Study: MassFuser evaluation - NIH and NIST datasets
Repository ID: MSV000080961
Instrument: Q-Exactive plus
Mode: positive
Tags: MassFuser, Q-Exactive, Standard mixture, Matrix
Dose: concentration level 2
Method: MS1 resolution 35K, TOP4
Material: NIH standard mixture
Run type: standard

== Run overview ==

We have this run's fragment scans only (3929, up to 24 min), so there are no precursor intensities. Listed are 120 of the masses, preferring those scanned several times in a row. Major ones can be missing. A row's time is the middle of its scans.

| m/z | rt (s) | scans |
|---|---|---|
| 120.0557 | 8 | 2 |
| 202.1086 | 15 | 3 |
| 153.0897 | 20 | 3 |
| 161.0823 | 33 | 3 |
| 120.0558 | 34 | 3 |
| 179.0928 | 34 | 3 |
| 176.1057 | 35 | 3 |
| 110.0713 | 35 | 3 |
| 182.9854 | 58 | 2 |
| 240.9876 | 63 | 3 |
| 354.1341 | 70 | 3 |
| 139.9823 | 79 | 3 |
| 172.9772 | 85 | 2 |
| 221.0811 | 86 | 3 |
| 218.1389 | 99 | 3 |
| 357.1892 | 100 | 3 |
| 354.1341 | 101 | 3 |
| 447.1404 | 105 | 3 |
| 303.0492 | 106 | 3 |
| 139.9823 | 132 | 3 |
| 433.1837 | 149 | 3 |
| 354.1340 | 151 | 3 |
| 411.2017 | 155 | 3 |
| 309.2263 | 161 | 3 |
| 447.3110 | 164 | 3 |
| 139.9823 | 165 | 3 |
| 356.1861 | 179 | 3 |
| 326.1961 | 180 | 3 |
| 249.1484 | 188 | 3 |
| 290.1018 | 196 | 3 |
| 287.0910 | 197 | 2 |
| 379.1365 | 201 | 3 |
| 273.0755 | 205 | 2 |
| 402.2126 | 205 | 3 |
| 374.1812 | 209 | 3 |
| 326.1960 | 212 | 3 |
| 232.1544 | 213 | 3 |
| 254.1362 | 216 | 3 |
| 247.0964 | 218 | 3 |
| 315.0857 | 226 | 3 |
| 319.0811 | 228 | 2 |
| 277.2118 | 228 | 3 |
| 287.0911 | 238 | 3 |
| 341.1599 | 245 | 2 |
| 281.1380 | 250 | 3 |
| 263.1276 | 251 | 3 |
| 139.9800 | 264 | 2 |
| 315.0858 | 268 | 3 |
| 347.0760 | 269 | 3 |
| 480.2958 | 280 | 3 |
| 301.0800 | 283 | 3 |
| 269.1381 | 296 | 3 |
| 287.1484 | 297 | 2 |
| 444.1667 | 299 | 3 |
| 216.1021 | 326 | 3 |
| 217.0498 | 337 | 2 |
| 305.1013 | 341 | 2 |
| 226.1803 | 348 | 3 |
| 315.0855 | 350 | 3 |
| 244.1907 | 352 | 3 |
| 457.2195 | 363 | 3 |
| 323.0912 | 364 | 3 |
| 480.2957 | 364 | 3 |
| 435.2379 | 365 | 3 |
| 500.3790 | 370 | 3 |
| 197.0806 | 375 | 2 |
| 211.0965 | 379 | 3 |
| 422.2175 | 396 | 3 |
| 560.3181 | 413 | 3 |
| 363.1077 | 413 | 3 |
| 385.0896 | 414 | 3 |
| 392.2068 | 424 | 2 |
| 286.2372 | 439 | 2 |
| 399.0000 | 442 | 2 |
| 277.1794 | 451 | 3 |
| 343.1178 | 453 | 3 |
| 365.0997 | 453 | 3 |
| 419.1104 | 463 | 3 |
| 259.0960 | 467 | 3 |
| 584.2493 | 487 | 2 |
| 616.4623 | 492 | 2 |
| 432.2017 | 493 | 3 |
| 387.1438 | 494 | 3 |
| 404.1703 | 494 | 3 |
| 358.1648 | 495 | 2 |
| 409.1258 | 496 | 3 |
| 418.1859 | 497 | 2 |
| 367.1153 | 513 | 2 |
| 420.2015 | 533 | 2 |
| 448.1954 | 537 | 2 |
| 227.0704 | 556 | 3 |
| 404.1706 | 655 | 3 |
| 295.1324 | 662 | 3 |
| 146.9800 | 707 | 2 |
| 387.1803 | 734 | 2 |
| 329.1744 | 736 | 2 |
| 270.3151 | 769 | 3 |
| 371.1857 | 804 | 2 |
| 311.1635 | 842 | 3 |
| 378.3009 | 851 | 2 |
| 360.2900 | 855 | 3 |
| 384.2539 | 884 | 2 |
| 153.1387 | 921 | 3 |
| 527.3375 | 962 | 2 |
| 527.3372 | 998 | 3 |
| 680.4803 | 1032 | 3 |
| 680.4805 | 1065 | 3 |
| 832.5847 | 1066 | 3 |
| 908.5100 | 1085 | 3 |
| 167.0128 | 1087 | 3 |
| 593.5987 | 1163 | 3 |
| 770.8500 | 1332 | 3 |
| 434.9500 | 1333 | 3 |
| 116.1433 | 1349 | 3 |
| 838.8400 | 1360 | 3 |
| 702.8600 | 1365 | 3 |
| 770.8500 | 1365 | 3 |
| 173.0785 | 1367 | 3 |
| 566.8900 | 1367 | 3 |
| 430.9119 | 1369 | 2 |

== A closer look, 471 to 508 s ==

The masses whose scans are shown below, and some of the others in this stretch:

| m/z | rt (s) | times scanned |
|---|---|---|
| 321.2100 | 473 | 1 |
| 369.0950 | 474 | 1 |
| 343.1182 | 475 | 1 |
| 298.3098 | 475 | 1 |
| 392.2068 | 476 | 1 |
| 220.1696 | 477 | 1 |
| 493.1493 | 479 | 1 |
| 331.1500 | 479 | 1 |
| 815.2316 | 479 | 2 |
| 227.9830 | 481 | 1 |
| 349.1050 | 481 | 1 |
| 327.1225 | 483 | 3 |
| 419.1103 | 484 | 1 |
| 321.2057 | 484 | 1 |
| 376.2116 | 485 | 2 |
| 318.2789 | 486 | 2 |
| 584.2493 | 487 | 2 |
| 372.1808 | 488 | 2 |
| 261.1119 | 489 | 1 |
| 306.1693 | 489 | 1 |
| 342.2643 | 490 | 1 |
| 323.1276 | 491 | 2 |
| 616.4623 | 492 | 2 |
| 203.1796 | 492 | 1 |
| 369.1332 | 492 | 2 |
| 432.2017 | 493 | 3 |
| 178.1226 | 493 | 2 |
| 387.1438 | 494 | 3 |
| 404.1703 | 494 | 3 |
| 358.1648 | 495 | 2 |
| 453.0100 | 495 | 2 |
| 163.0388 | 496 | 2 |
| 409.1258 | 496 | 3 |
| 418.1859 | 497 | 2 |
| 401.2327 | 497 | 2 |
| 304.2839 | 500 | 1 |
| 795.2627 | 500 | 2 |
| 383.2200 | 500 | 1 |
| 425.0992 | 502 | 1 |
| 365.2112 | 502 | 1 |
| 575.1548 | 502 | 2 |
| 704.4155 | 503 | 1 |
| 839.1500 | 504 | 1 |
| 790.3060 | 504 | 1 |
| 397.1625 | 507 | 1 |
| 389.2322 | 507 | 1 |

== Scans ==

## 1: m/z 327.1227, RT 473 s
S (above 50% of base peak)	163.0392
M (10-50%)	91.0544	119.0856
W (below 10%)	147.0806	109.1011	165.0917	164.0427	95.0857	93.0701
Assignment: Putatively 7-[(E)-3-methyl-4-(4-methyl-5-oxo-2H-furan-2-yl)but-2-enoxy]chromen-2-one (C19H18O5, [M+H]+): CC(=CCOc1ccc2ccc(=O)oc2c1)CC1C=C(C)C(=O)O1 No standard was run, so an isomer is possible.
Assigned peaks: 91.0544 = C7H7+ | 93.0701 = C7H9+ | 95.0857 = C7H11+ | 109.1011 = C8H13+ | 119.0856 = C9H11+ | 147.0806 = C10H11O+ | 163.0392 = C9H7O3+ | 165.0917 = C10H13O2+

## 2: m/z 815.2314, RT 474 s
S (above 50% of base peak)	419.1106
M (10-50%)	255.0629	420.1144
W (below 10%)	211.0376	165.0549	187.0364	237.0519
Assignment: The ion is C44H40NaO14+. Likely class: Azaphilones.
Assigned peaks: 165.0549 = C9H9O3+ | 187.0364 = C9H8NaO3+ | 211.0376 = C11H8NaO3+ | 255.0629 = C13H12NaO4+ | 419.1106 = C22H20NaO7+

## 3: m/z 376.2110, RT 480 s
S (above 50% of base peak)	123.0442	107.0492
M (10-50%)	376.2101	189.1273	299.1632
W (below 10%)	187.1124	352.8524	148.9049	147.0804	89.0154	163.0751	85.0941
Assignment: Likely formula C21H26O5 ([M+NH4]+, ion C21H30NO5+).
Structure candidates for C21H26O5 [M+NH4]+, most likely first: CC(=O)OC(CCCCc1ccc(O)cc1)CCc1ccc(O)c(O)c1 (47%) | CC(=O)OC(CCCCc1ccc(O)c(O)c1)CCc1ccc(O)cc1 (10%) | something else (43%)
Assigned peaks: 107.0492 = C7H7O+ | 123.0442 = C7H7O2+ | 147.0804 = C10H11O+ | 163.0751 = C10H11O2+ | 187.1124 = C13H15O+ | 189.1273 = C13H17O+ | 299.1632 = C19H23O3+ loss of C2H7NO2 | 376.2101 = C21H30NO5+ (precursor)

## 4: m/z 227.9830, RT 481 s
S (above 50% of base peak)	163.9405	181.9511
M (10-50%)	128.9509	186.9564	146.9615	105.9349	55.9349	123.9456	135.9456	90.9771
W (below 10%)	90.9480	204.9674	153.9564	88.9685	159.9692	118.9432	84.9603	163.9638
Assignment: Likely inorganic or metal-containing ion.

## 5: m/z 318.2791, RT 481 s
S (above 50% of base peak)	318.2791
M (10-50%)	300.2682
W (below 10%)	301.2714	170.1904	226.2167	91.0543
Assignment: Tentative: Preussin (C21H35NO, [M+H]+), CCCCCCCCCC1CC(O)C(Cc2ccccc2)N1C, or a close isomer.
Assigned peaks: 91.0543 = C7H7+ | 170.1904 = C11H24N+ | 226.2167 = C14H28NO+ loss of C7H8 | 300.2682 = C21H34N+ loss of H2O | 318.2791 = C21H36NO+ (precursor)

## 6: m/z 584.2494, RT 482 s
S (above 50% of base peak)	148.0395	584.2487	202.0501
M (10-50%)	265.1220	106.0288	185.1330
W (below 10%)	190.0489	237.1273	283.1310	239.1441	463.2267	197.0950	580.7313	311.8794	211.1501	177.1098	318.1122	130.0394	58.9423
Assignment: [M+H]+ of C31H37NO10. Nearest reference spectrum Pyripyropene A, CC(=O)OCC1(C)C(OC(C)=O)CCC2(C)C1CC(OC(C)=O)C1(C)Oc3cc(-c4cccnc4)oc(=O)c3C(O)C21; the fit is partial, so an isomer is as likely.
Assigned peaks: 106.0288 = C6H4NO+ | 148.0395 = C8H6NO2+ | 185.1330 = C14H17+ | 202.0501 = C11H8NO3+ | 239.1441 = C17H19O+ | 265.1220 = C18H17O2+ | 318.1122 = C20H16NO3+ | 584.2487 = C31H38NO10+ (precursor)

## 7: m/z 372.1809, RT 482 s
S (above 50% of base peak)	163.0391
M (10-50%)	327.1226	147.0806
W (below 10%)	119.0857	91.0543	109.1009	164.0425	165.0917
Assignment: The ion is C21H26NO5+. Likely class: Coumarins and derivatives.
Assigned peaks: 91.0543 = C7H7+ | 109.1009 = C8H13+ | 119.0857 = C9H11+ | 147.0806 = C10H11O+ | 163.0391 = C9H7O3+ | 165.0917 = C10H13O2+ | 327.1226 = C19H19O5+ loss of C2H7N

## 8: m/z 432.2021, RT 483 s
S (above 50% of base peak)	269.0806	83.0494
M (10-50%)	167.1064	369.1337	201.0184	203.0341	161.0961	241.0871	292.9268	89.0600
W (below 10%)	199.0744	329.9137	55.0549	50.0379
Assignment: Likely formula C23H26O7 ([M+NH4]+, ion C23H30NO7+). Likely class: Coumarins and derivatives.
Structure candidates for C23H26O7 [M+NH4]+, most likely first: CC=C(C)C(=O)OC(COc1c2occc2cc2ccc(=O)oc12)C(C)(C)OCC (in silico) (17%) | something else (83%)
Assigned peaks: 55.0549 = C4H7+ | 83.0494 = C5H7O+ | 89.0600 = C4H9O2+ | 161.0961 = C11H13O+ | 167.1064 = C10H15O2+ | 203.0341 = C11H7O4+ | 241.0871 = C15H13O3+ | 269.0806 = C16H13O4+ | 369.1337 = C21H21O6+

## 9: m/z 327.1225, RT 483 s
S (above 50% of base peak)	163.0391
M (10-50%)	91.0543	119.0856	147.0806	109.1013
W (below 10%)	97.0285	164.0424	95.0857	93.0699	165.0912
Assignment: 7-[(E)-3-methyl-4-(4-methyl-5-oxo-2H-furan-2-yl)but-2-enoxy]chromen-2-one, C19H18O5, [M+H]+, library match (level 2). SMILES CC(=CCOc1ccc2ccc(=O)oc2c1)CC1C=C(C)C(=O)O1.
Assigned peaks: 91.0543 = C7H7+ | 93.0699 = C7H9+ | 95.0857 = C7H11+ | 97.0285 = C5H5O2+ | 109.1013 = C8H13+ | 119.0856 = C9H11+ | 147.0806 = C10H11O+ | 163.0391 = C9H7O3+ | 165.0912 = C10H13O2+

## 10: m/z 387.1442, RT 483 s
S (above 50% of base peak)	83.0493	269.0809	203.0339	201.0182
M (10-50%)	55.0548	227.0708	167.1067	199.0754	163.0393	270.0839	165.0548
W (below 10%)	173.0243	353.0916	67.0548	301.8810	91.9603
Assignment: [M+H]+ of C21H22O7: CC=C(C)C(=O)OC(COc1c2occc2cc2ccc(=O)oc12)C(C)(C)O, or an isomer much like it.
Structure candidates for C21H22O7 [M+H]+, most likely first: CC=C(C)C(=O)OC(COc1c2occc2cc2ccc(=O)oc12)C(C)(C)O (26%) | Heraclenol 2'-O-senecioate, CC(C)=CC(=O)OC(COc1c2occc2cc2ccc(=O)oc12)C(C)(C)O (16%) | CC=C(C)C(=O)OC(C)(C)C(O)COc1c2occc2cc2ccc(=O)oc12 (6%) | something else (52%)
Assigned peaks: 55.0548 = C4H7+ | 67.0548 = C5H7+ | 83.0493 = C5H7O+ | 163.0393 = C9H7O3+ | 165.0548 = C9H9O3+ | 167.1067 = C10H15O2+ | 199.0754 = C13H11O2+ | 203.0339 = C11H7O4+ | 227.0708 = C14H11O3+ | 269.0809 = C16H13O4+

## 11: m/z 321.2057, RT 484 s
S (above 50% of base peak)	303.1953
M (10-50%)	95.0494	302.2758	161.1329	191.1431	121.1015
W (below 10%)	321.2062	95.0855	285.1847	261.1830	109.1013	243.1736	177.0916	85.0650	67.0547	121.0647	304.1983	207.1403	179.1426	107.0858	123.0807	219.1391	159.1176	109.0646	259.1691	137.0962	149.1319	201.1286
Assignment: Likely formula C19H28O4 ([M+H]+, ion C19H29O4+).
Assigned peaks: 67.0547 = C5H7+ | 85.0650 = C5H9O+ | 95.0494 = C6H7O+ | 95.0855 = C7H11+ | 107.0858 = C8H11+ | 109.0646 = C7H9O+ | 109.1013 = C8H13+ | 121.0647 = C8H9O+ | 121.1015 = C9H13+ | 123.0807 = C8H11O+ | 137.0962 = C9H13O+ | 149.1319 = C11H17+ | 159.1176 = C12H15+ | 161.1329 = C12H17+ | 177.0916 = C11H13O2+ | 179.1426 = C12H19O+ | 191.1431 = C13H19O+ | 219.1391 = C14H19O2+ | 243.1736 = C17H23O+ loss of C2H6O3 | 259.1691 = C17H23O2+ loss of C2H6O2 | 285.1847 = C19H25O2+ loss of 2 H2O | 303.1953 = C19H27O3+ loss of H2O | 321.2062 = C19H29O4+ (precursor)

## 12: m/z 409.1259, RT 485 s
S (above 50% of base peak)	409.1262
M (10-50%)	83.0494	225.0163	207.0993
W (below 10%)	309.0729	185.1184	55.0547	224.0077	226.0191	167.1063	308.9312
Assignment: Appears at about the same time as scan 10, and together they fit one molecule, C21H22O7, as [M+H]+ there and [M+Na]+ here. Going by this scan only: [M+Na]+, C21H22O7, CC=C(C)C(=O)OC(COc1c2occc2cc2ccc(=O)oc12)C(C)(C)O, [3-hydroxy-3-methyl-1-(7-oxofuro[3,2-g]chromen-9-yl)oxybutan-2-yl] (Z)-2-methylbut-2-enoate [level 2] The isomer [3-hydroxy-2-methyl-4-(7-oxofuro[3,2-g]chromen-9-yl)oxybutan-2-yl] (Z)-2-methylbut-2-enoate (CC=C(C)C(=O)OC(C)(C)C(O)COc1c2occc2cc2ccc(=O)oc12) fits about as well.
Assigned peaks: 55.0547 = C4H7+ | 83.0494 = C5H7O+ | 167.1063 = C10H15O2+ | 207.0993 = C10H16NaO3+ | 225.0163 = C11H6NaO4+ | 309.0729 = C16H14NaO5+ | 409.1262 = C21H22NaO7+ (precursor)

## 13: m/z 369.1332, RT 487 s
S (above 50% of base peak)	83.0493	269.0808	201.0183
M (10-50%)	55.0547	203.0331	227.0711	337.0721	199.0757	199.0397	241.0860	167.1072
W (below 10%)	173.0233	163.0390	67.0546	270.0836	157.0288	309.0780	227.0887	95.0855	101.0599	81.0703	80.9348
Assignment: Appears at about the same time as scan 10, and together they fit one molecule, C21H22O7, as [M+H]+ there and [M+H-H2O]+ here. That would make the ion C21H21O6+.
Assigned peaks: 55.0547 = C4H7+ | 67.0546 = C5H7+ | 83.0493 = C5H7O+ | 163.0390 = C9H7O3+ | 167.1072 = C10H15O2+ | 199.0397 = C12H7O3+ | 199.0757 = C13H11O2+ | 203.0331 = C11H7O4+ | 227.0711 = C14H11O3+ | 241.0860 = C15H13O3+ | 269.0808 = C16H13O4+

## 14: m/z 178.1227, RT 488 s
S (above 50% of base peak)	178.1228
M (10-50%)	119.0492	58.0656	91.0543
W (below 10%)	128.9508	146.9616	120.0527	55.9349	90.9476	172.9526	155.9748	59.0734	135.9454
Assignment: The ion is C11H16NO+.
Structure candidates for C11H16NO [M]+, most likely first: (3-formylphenyl)methyl-trimethylazanium, C[N+](C)(C)Cc1cccc(C=O)c1 (34%) | (2-formylphenyl)methyl-trimethylazanium, C[N+](C)(C)Cc1ccccc1C=O (27%) | trimethyl(phenacyl)azanium, C[N+](C)(C)CC(=O)c1ccccc1 (16%) | (4-formylphenyl)methyl-trimethylazanium, C[N+](C)(C)Cc1ccc(C=O)cc1 (4%) | something else (19%)
Assigned peaks: 58.0656 = C3H8N+ | 91.0543 = C7H7+ loss of C4H9NO | 119.0492 = C8H7O+ loss of C3H9N | 178.1228 = C11H16NO+ (precursor)

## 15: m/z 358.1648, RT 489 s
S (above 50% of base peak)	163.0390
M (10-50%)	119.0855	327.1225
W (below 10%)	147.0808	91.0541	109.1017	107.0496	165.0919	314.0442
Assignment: Best ion formula, uncertain: C20H24NO5+.
Assigned peaks: 91.0541 = C7H7+ | 107.0496 = C7H7O+ | 109.1017 = C8H13+ | 119.0855 = C9H11+ | 147.0808 = C10H11O+ | 163.0390 = C9H7O3+ | 165.0919 = C10H13O2+ | 327.1225 = C19H19O5+ loss of CH5N

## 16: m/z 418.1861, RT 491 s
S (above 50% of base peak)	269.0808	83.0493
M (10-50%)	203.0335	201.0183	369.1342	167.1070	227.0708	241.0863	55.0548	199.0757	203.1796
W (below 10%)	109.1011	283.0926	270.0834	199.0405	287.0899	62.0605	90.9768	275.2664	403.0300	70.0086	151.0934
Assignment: Likely formula C22H24O7 ([M+NH4]+, ion C22H28NO7+).
Structure candidates for C22H24O7 [M+NH4]+, most likely first: CC=C(C)C(=O)OC(COc1c2occc2cc2ccc(=O)oc12)C(C)(C)OC (in silico) (17%) | something else (83%)
Assigned peaks: 55.0548 = C4H7+ | 83.0493 = C5H7O+ | 109.1011 = C8H13+ | 167.1070 = C10H15O2+ | 199.0757 = C13H11O2+ | 203.0335 = C11H7O4+ | 203.1796 = C15H23+ | 227.0708 = C14H11O3+ | 241.0863 = C15H13O3+ | 269.0808 = C16H13O4+ | 369.1342 = C21H21O6+

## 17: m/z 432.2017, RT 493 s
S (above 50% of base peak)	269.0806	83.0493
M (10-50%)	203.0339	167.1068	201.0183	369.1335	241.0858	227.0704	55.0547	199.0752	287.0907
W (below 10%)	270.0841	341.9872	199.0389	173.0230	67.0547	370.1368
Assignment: Likely formula C23H26O7 ([M+NH4]+, ion C23H30NO7+).
Structure candidates for C23H26O7 [M+NH4]+, most likely first: CC=C(C)C(=O)OC(COc1c2occc2cc2ccc(=O)oc12)C(C)(C)OCC (in silico) (17%) | something else (83%)
Assigned peaks: 55.0547 = C4H7+ | 83.0493 = C5H7O+ | 167.1068 = C10H15O2+ | 199.0389 = C12H7O3+ | 199.0752 = C13H11O2+ | 203.0339 = C11H7O4+ | 227.0704 = C14H11O3+ | 241.0858 = C15H13O3+ | 269.0806 = C16H13O4+ | 287.0907 = C16H15O5+ | 369.1335 = C21H21O6+

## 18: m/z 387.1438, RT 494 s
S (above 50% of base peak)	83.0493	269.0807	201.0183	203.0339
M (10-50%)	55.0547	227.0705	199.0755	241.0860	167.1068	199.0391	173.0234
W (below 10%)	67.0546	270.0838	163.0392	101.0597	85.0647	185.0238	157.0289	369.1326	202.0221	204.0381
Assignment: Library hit: [3-hydroxy-3-methyl-1-(7-oxofuro[3,2-g]chromen-9-yl)oxybutan-2-yl] (Z)-2-methylbut-2-enoate; C21H22O7; [M+H]+; CC=C(C)C(=O)OC(COc1c2occc2cc2ccc(=O)oc12)C(C)(C)O. The spectrum does not separate it from [3-hydroxy-2-methyl-4-(7-oxofuro[3,2-g]chromen-9-yl)oxybutan-2-yl] (Z)-2-methylbut-2-enoate (CC=C(C)C(=O)OC(C)(C)C(O)COc1c2occc2cc2ccc(=O)oc12).
Assigned peaks: 55.0547 = C4H7+ | 67.0546 = C5H7+ | 83.0493 = C5H7O+ | 85.0647 = C5H9O+ | 101.0597 = C5H9O2+ | 163.0392 = C9H7O3+ | 167.1068 = C10H15O2+ | 199.0391 = C12H7O3+ | 199.0755 = C13H11O2+ | 203.0339 = C11H7O4+ | 227.0705 = C14H11O3+ | 241.0860 = C15H13O3+ | 269.0807 = C16H13O4+ | 369.1326 = C21H21O6+ loss of H2O

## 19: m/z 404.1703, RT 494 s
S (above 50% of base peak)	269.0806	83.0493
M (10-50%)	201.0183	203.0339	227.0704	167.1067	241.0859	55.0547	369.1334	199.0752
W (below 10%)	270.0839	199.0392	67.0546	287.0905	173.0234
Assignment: Comes out with scan 10, and the two masses fit one molecule, C21H22O7, as [M+H]+ there and [M+NH4]+ here. Going by this scan only: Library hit: [3-hydroxy-3-methyl-1-(7-oxofuro[3,2-g]chromen-9-yl)oxybutan-2-yl] (Z)-2-methylbut-2-enoate; C21H22O7; [M+NH4]+; CC=C(C)C(=O)OC(COc1c2occc2cc2ccc(=O)oc12)C(C)(C)O. The spectrum does not separate it from [3-hydroxy-2-methyl-4-(7-oxofuro[3,2-g]chromen-9-yl)oxybutan-2-yl] (Z)-2-methylbut-2-enoate (CC=C(C)C(=O)OC(C)(C)C(O)COc1c2occc2cc2ccc(=O)oc12).
Assigned peaks: 55.0547 = C4H7+ | 67.0546 = C5H7+ | 83.0493 = C5H7O+ | 167.1067 = C10H15O2+ | 199.0392 = C12H7O3+ | 199.0752 = C13H11O2+ | 203.0339 = C11H7O4+ | 227.0704 = C14H11O3+ | 241.0859 = C15H13O3+ | 269.0806 = C16H13O4+ | 287.0905 = C16H15O5+ | 369.1334 = C21H21O6+ loss of H2O + NH3

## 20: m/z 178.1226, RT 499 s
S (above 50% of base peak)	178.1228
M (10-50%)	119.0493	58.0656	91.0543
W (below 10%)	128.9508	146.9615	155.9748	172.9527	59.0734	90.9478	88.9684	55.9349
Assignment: The ion is C11H16NO+.
Structure candidates for C11H16NO [M]+, most likely first: (3-formylphenyl)methyl-trimethylazanium, C[N+](C)(C)Cc1cccc(C=O)c1 (34%) | (2-formylphenyl)methyl-trimethylazanium, C[N+](C)(C)Cc1ccccc1C=O (27%) | trimethyl(phenacyl)azanium, C[N+](C)(C)CC(=O)c1ccccc1 (16%) | (4-formylphenyl)methyl-trimethylazanium, C[N+](C)(C)Cc1ccc(C=O)cc1 (4%) | something else (19%)
Assigned peaks: 58.0656 = C3H8N+ | 91.0543 = C7H7+ loss of C4H9NO | 119.0493 = C8H7O+ loss of C3H9N | 178.1228 = C11H16NO+ (precursor)

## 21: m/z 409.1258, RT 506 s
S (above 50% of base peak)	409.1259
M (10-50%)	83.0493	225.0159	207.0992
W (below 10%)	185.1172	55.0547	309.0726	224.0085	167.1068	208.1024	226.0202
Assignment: This mass peaks at the same time as that of scan 10, and together they fit one molecule, C21H22O7, as [M+H]+ there and [M+Na]+ here. Going by this scan only: [M+Na]+ of [3-hydroxy-3-methyl-1-(7-oxofuro[3,2-g]chromen-9-yl)oxybutan-2-yl] (Z)-2-methylbut-2-enoate (C21H22O7); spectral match. o1ccc2cc3ccc(=O)oc3c(OCC(OC(=O)C(C)=CC)C(C)(C)O)c12 Alternative with the same formula: [3-hydroxy-2-methyl-4-(7-oxofuro[3,2-g]chromen-9-yl)oxybutan-2-yl] (Z)-2-methylbut-2-enoate (CC=C(C)C(=O)OC(C)(C)C(O)COc1c2occc2cc2ccc(=O)oc12).
Assigned peaks: 55.0547 = C4H7+ | 83.0493 = C5H7O+ | 167.1068 = C10H15O2+ | 185.1172 = C10H17O3+ | 207.0992 = C10H16NaO3+ | 225.0159 = C11H6NaO4+ | 309.0726 = C16H14NaO5+ | 409.1259 = C21H22NaO7+ (precursor)

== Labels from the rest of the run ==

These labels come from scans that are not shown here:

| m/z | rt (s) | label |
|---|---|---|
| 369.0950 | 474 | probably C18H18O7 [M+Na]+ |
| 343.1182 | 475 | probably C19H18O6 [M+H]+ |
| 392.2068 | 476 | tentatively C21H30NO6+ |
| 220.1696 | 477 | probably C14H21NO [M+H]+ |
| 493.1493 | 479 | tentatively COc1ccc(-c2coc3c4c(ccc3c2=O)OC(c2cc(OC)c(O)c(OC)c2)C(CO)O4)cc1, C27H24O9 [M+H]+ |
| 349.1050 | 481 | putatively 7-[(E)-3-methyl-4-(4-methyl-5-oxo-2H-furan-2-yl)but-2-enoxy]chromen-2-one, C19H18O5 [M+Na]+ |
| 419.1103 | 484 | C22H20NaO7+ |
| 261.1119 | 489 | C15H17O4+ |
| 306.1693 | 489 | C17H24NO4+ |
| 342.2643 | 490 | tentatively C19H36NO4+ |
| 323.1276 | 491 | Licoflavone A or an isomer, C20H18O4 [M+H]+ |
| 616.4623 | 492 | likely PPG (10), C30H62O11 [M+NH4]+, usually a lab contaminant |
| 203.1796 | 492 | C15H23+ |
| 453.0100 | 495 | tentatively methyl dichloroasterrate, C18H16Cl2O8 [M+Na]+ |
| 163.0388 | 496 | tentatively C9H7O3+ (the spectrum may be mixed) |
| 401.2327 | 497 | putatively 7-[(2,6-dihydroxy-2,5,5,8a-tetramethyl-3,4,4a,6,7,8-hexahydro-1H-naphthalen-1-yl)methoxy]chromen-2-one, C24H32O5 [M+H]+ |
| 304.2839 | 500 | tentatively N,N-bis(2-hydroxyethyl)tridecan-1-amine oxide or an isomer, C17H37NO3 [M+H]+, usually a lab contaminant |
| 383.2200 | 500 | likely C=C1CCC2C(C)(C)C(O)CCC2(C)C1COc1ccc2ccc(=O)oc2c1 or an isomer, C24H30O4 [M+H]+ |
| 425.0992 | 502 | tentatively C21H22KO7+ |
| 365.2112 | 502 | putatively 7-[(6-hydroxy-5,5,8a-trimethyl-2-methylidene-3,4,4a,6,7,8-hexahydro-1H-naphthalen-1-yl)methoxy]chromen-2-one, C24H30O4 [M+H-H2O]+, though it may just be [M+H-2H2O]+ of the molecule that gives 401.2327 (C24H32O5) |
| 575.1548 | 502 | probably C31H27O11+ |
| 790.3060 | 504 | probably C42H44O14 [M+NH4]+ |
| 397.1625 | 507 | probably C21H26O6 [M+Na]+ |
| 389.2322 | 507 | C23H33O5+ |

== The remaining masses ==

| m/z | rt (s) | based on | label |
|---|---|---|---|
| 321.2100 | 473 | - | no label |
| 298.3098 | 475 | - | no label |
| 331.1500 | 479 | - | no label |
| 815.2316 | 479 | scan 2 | C44H40NaO14+ |
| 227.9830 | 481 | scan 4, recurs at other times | probably an inorganic or metal-containing ion (perhaps background, or a peak's tail) |
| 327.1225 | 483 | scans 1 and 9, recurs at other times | putatively 7-[(E)-3-methyl-4-(4-methyl-5-oxo-2H-furan-2-yl)but-2-enoxy]chromen-2-one, C19H18O5 [M+H]+ (perhaps background, or a peak's tail) |
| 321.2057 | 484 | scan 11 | probably C19H28O4 [M+H]+ |
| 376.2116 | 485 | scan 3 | probably C21H26O5 [M+NH4]+ |
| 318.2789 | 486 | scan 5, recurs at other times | tentatively Preussin or an isomer, C21H35NO [M+H]+ (perhaps background, or a peak's tail) |
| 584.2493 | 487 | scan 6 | tentatively Pyripyropene A or an isomer, C31H37NO10 [M+H]+ |
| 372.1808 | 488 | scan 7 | C21H26NO5+ |
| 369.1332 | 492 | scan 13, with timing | probably [M+H-H2O]+ of the molecule that gives 387.1438 (C21H22O7) |
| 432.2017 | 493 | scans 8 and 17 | probably C23H26O7 [M+NH4]+ |
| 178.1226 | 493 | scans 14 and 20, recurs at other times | C11H16NO+ (perhaps background, or a peak's tail) |
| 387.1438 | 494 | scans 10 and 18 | CC=C(C)C(=O)OC(COc1c2occc2cc2ccc(=O)oc12)C(C)(C)O or an isomer, C21H22O7 [M+H]+ |
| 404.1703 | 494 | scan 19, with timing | putatively [3-hydroxy-3-methyl-1-(7-oxofuro[3,2-g]chromen-9-yl)oxybutan-2-yl] (Z)-2-methylbut-2-enoate or an isomer, C21H22O7 [M+NH4]+, though it may just be [M+NH4]+ of the molecule that gives 387.1438 (C21H22O7) |
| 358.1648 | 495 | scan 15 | tentatively C20H24NO5+ |
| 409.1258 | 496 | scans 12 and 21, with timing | putatively [3-hydroxy-3-methyl-1-(7-oxofuro[3,2-g]chromen-9-yl)oxybutan-2-yl] (Z)-2-methylbut-2-enoate or an isomer, C21H22O7 [M+Na]+, though it may just be [M+Na]+ of the molecule that gives 387.1438 (C21H22O7) |
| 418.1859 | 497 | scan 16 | probably C22H24O7 [M+NH4]+ |
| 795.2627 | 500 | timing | probably [M+Na]+ of the molecule that gives 790.3060 (C42H44O14) |
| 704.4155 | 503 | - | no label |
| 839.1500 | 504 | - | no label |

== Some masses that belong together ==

- At 494 s, 2 masses probably come from one molecule, CC=C(C)C(=O)OC(COc1c2occc2cc2ccc(=O)oc12)C(C)(C)O or an isomer (C21H22O7): 387.1438 [M+H]+ and 369.1332 [M+H-H2O]+.
- At 504 s, 2 masses probably come from one molecule, C42H44O14: 790.3060 [M+NH4]+ and 795.2627 [M+Na]+.